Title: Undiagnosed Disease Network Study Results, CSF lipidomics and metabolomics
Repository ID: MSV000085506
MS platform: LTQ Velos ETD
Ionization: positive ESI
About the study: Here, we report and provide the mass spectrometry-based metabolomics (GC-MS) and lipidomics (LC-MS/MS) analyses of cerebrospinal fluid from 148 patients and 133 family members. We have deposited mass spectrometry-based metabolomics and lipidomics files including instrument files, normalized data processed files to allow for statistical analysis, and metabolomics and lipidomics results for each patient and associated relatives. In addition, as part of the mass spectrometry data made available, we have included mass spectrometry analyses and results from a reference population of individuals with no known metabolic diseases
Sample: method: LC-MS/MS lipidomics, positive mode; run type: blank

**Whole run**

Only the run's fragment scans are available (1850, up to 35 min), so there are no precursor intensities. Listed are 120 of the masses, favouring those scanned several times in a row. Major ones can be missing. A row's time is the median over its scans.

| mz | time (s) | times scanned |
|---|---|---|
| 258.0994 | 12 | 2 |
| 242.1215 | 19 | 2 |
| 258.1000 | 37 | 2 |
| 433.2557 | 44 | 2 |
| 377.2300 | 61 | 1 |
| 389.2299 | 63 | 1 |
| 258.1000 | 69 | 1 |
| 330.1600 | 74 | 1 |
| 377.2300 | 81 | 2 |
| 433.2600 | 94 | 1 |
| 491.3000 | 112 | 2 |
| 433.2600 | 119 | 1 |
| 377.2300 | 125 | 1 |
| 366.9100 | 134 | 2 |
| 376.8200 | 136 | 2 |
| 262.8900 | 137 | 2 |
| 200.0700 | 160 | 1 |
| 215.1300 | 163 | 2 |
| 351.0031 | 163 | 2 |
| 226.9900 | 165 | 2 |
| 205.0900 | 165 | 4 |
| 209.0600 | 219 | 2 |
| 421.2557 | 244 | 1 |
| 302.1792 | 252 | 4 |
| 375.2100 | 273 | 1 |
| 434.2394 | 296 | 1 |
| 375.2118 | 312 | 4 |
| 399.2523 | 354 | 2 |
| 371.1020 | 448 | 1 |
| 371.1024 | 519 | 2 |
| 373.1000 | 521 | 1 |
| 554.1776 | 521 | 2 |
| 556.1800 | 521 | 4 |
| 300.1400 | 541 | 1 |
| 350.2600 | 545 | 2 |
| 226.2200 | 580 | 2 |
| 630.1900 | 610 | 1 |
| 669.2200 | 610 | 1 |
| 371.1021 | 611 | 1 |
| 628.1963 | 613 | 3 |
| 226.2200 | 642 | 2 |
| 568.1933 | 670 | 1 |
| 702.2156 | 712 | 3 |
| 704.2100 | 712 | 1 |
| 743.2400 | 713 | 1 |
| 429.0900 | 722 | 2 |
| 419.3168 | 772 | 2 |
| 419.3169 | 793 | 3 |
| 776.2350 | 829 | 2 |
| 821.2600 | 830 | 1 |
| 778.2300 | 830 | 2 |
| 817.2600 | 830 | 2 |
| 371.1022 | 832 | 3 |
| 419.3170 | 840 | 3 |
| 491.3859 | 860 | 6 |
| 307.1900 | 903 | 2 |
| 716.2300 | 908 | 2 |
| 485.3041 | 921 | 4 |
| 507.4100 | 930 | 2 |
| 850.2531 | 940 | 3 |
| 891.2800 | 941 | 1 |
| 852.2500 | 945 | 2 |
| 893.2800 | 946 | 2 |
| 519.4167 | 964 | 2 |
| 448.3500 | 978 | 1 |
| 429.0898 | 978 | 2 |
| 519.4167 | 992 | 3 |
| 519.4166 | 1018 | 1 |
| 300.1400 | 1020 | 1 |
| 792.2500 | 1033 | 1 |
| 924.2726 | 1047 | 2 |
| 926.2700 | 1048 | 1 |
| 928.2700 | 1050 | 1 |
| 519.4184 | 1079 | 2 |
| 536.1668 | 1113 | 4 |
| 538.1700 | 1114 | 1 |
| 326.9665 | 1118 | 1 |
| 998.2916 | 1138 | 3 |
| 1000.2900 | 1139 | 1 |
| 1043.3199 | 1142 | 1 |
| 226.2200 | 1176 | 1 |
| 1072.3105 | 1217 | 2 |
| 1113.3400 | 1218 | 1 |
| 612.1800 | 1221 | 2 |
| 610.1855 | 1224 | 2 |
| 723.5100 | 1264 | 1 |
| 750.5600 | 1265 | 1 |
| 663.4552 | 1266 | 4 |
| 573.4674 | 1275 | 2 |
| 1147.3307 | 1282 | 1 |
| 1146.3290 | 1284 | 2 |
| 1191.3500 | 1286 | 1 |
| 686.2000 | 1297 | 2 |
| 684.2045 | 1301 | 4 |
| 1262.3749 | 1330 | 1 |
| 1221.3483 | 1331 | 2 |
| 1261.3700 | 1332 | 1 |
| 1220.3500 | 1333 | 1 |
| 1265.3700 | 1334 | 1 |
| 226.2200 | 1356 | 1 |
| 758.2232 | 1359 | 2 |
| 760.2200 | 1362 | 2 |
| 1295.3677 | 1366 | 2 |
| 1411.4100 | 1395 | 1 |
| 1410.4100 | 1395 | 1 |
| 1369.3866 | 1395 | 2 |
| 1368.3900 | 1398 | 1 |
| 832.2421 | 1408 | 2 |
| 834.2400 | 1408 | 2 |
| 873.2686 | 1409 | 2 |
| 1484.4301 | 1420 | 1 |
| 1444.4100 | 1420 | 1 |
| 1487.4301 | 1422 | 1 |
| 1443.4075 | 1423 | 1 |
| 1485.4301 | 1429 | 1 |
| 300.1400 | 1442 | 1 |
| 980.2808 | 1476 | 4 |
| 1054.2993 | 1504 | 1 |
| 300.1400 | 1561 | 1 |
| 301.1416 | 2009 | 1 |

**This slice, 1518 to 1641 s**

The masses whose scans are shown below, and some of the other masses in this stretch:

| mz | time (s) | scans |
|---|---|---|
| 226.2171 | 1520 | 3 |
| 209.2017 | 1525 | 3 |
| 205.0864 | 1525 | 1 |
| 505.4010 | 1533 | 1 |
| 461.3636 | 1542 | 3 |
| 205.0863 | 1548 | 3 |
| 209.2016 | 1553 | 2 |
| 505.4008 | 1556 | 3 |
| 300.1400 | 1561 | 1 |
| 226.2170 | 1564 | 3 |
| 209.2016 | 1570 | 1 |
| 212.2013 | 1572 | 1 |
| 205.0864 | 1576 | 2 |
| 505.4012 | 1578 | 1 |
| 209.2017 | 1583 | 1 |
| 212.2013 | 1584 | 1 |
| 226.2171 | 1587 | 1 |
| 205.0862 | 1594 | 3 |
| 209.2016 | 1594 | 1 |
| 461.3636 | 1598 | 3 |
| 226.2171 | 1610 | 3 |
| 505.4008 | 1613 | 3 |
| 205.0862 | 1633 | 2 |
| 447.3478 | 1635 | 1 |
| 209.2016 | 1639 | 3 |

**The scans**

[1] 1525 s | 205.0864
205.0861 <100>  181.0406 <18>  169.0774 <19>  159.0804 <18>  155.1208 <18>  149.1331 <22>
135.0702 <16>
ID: Ion formula probably C12H13O3+. A better scan would help confirm this.

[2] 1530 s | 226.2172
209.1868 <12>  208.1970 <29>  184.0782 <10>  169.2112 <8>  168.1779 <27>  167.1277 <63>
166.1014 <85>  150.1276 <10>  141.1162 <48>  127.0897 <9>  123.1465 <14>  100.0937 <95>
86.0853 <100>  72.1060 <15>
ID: Ion formula probably C14H28NO+. A better scan would help confirm this. Much of the strong signal is not assigned to this ion.

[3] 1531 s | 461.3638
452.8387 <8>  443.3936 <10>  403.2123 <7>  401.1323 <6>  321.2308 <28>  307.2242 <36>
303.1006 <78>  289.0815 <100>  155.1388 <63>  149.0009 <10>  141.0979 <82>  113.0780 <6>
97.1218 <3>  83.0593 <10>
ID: Ion formula C29H49O4+; adduct and structure open. A better scan would help confirm this. Much of the strong signal is not assigned to this ion.

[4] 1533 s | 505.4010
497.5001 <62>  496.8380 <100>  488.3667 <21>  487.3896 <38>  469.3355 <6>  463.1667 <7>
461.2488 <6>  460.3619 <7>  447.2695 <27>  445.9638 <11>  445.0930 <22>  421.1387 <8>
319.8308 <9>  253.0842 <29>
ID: Ion formula probably C30H53N2O4+. A better scan would help confirm this.

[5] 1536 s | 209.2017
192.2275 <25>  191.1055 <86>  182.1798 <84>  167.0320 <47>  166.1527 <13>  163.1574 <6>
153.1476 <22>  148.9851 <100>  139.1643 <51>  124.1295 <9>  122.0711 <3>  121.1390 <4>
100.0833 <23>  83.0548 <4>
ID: Ion formula C13H25N2+; adduct and structure open. A better scan would help confirm this. Much of the strong signal is not assigned to this ion.

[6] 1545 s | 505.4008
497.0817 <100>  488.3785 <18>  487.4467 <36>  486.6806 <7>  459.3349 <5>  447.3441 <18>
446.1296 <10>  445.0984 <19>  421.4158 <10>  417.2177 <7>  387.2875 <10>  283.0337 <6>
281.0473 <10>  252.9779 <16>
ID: Ion formula probably C30H53N2O4+. A better scan would help confirm this. Much of the strong signal is not assigned to this ion.

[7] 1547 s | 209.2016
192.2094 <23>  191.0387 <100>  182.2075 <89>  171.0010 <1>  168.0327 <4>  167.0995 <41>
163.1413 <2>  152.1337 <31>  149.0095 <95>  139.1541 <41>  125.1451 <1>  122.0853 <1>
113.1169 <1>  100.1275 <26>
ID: Ion formula C13H25N2+; adduct and structure open. A better scan would help confirm this. Much of the strong signal is not assigned to this ion.

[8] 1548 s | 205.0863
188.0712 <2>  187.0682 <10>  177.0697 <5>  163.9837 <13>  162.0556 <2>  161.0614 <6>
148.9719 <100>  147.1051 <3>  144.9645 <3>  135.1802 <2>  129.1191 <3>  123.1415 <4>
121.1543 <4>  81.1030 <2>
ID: Ion formula probably C12H13O3+. A better scan would help confirm this. Much of the strong signal is not assigned to this ion.

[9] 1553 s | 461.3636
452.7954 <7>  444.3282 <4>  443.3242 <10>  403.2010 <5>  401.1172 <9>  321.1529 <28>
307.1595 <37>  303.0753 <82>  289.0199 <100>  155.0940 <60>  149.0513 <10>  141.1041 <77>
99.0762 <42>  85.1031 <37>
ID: Ion formula probably C29H49O4+. A better scan would help confirm this. Much of the strong signal is not assigned to this ion.

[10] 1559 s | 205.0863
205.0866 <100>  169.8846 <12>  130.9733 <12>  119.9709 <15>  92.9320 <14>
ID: Ion formula C12H13O3+; adduct and structure open. A better scan would help confirm this.

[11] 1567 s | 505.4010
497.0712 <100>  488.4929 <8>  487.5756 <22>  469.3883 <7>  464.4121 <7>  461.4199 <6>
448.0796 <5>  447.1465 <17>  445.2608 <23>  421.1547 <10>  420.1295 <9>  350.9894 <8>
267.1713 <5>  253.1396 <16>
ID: Ion formula probably C30H53N2O4+. A better scan would help confirm this. Much of the strong signal is not assigned to this ion.

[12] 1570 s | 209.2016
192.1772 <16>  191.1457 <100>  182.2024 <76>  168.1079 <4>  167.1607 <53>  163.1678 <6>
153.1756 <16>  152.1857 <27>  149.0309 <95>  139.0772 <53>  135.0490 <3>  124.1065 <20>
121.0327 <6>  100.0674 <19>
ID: Ion formula C13H25N2+; adduct and structure open. A better scan would help confirm this. Much of the strong signal is not assigned to this ion.

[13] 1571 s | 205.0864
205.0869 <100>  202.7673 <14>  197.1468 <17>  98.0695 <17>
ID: Ion formula probably C12H13O3+. A better scan would help confirm this.

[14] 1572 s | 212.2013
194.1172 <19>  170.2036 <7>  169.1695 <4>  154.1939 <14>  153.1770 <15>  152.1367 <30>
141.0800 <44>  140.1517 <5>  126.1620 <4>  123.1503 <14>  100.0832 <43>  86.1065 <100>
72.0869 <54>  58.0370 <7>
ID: Ion formula probably C13H26NO+. A better scan would help confirm this. Much of the strong signal is not assigned to this ion.

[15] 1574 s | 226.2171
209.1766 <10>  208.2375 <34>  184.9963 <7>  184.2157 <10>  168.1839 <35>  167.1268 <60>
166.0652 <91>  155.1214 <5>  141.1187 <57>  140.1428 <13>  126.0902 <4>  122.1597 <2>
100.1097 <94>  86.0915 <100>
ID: Ion formula probably C14H28NO+. A better scan would help confirm this. Much of the strong signal is not assigned to this ion.

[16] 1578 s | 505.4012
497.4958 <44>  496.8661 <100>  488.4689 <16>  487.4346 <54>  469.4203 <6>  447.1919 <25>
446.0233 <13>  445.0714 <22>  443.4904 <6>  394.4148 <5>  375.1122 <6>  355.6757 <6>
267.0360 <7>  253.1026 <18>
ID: Ion formula probably C30H53N2O4+. A better scan would help confirm this. Much of the strong signal is not assigned to this ion.

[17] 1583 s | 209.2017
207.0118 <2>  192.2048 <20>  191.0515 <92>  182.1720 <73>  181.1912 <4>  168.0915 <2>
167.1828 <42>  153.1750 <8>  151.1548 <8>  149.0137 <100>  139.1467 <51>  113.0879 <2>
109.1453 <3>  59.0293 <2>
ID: Ion formula C13H25N2+; adduct and structure open. A better scan would help confirm this. Much of the strong signal is not assigned to this ion.

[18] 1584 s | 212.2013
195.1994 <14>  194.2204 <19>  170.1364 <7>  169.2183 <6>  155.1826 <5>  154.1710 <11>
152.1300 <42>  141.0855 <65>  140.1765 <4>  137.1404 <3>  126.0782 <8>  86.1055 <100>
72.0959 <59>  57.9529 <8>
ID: Ion formula probably C13H26NO+. Much of the strong signal is not assigned to this ion.

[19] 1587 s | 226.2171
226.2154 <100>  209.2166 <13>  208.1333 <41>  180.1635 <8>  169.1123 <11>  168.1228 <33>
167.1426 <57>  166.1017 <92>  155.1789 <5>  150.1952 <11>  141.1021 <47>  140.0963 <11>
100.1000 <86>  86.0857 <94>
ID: Ion formula probably C14H28NO+. A better scan would help confirm this. Much of the strong signal is not assigned to this ion.

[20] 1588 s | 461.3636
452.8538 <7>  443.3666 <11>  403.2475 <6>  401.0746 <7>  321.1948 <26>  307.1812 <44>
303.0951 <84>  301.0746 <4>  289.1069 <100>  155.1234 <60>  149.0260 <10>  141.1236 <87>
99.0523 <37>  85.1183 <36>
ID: Ion formula probably C29H49O4+. A better scan would help confirm this. Much of the strong signal is not assigned to this ion.

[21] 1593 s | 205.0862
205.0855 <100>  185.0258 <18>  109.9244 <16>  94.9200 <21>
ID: Ion formula probably C12H13O3+. A better scan would help confirm this.

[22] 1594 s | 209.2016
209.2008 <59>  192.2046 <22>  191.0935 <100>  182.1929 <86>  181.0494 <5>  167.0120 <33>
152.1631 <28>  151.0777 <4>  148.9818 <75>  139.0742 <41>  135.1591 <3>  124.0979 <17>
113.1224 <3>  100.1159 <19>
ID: Ion formula C13H25N2+; adduct and structure open. A better scan would help confirm this. Much of the strong signal is not assigned to this ion.

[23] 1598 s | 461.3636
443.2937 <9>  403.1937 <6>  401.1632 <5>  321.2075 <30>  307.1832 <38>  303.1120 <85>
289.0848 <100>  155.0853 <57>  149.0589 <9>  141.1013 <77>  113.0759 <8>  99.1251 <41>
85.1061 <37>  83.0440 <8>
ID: Ion formula probably C29H49O4+. A better scan would help confirm this. Much of the strong signal is not assigned to this ion.

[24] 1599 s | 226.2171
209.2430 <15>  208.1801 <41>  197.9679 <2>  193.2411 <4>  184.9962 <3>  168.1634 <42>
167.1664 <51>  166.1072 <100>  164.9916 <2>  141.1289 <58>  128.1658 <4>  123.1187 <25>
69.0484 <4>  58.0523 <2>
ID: Ion formula probably C14H28NO+. A better scan would help confirm this.

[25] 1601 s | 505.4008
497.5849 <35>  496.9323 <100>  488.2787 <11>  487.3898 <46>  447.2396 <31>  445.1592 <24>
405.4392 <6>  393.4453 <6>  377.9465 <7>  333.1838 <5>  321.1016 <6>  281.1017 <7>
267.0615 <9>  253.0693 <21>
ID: Ion formula probably C30H53N2O4+. A better scan would help confirm this.

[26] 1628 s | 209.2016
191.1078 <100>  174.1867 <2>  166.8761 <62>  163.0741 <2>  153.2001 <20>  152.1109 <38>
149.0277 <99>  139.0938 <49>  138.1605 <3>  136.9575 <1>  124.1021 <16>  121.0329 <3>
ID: Ion formula probably C13H25N2+. A better scan would help confirm this. Much of the strong signal is not assigned to this ion.

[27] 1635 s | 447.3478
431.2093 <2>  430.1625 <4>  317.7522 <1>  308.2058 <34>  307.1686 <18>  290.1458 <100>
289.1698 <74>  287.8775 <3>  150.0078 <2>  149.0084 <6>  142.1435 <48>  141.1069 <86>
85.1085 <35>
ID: Ion formula probably C28H47O4+. A better scan would help confirm this. Much of the strong signal is not assigned to this ion.

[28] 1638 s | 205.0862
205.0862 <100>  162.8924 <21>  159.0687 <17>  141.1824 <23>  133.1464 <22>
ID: Ion formula C12H13O3+; adduct and structure open. A better scan would help confirm this.

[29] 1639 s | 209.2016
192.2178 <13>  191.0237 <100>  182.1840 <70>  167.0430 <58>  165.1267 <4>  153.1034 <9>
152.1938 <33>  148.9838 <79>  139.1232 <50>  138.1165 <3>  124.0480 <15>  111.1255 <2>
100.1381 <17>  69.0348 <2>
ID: Ion formula C13H25N2+; adduct and structure open. A better scan would help confirm this. Much of the strong signal is not assigned to this ion.

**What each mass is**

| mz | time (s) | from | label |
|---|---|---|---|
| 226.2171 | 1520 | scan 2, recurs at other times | tentatively C14H28NO+ (the spectrum may be mixed) (perhaps background, or a peak's tail) |
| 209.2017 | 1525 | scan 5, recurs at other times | probably C13H25N2+ (the spectrum may be mixed) (perhaps background, or a peak's tail) |
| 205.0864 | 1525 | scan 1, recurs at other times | tentatively C12H13O3+ (perhaps background, or a peak's tail) |
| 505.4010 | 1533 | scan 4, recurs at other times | tentatively C30H53N2O4+ (perhaps background, or a peak's tail) |
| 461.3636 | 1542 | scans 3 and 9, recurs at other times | probably C29H49O4+ (the spectrum may be mixed) (perhaps background, or a peak's tail) |
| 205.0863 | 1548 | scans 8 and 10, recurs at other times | tentatively C12H13O3+ (the spectrum may be mixed) (perhaps background, or a peak's tail) |
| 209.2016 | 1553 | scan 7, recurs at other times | probably C13H25N2+ (the spectrum may be mixed) (perhaps background, or a peak's tail) |
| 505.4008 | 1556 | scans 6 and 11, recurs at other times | tentatively C30H53N2O4+ (the spectrum may be mixed) (perhaps background, or a peak's tail) |
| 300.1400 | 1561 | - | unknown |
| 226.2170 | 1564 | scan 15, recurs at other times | tentatively C14H28NO+ (the spectrum may be mixed) (perhaps background, or a peak's tail) |
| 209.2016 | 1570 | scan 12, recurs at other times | probably C13H25N2+ (the spectrum may be mixed) (perhaps background, or a peak's tail) |
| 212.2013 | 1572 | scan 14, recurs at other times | tentatively C13H26NO+ (the spectrum may be mixed) (perhaps background, or a peak's tail) |
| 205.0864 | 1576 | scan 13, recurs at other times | tentatively C12H13O3+ (perhaps background, or a peak's tail) |
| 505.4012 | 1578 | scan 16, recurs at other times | tentatively C30H53N2O4+ (the spectrum may be mixed) (perhaps background, or a peak's tail) |
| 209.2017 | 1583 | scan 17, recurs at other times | probably C13H25N2+ (the spectrum may be mixed) (perhaps background, or a peak's tail) |
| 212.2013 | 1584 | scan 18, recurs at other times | tentatively C13H26NO+ (the spectrum may be mixed) (perhaps background, or a peak's tail) |
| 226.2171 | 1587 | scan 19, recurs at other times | tentatively C14H28NO+ (the spectrum may be mixed) (perhaps background, or a peak's tail) |
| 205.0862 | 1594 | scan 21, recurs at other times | tentatively C12H13O3+ (perhaps background, or a peak's tail) |
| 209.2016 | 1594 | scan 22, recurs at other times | probably C13H25N2+ (the spectrum may be mixed) (perhaps background, or a peak's tail) |
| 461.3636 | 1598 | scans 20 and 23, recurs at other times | tentatively C29H49O4+ (the spectrum may be mixed) (perhaps background, or a peak's tail) |
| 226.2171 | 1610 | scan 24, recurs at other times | tentatively C14H28NO+ (perhaps background, or a peak's tail) |
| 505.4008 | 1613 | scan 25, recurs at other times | tentatively C30H53N2O4+ (perhaps background, or a peak's tail) |
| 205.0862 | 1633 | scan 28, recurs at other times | probably C12H13O3+ (perhaps background, or a peak's tail) |
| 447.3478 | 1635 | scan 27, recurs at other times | tentatively C28H47O4+ (the spectrum may be mixed) (perhaps background, or a peak's tail) |
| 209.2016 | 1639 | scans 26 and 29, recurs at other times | tentatively C13H25N2+ (the spectrum may be mixed) (perhaps background, or a peak's tail) |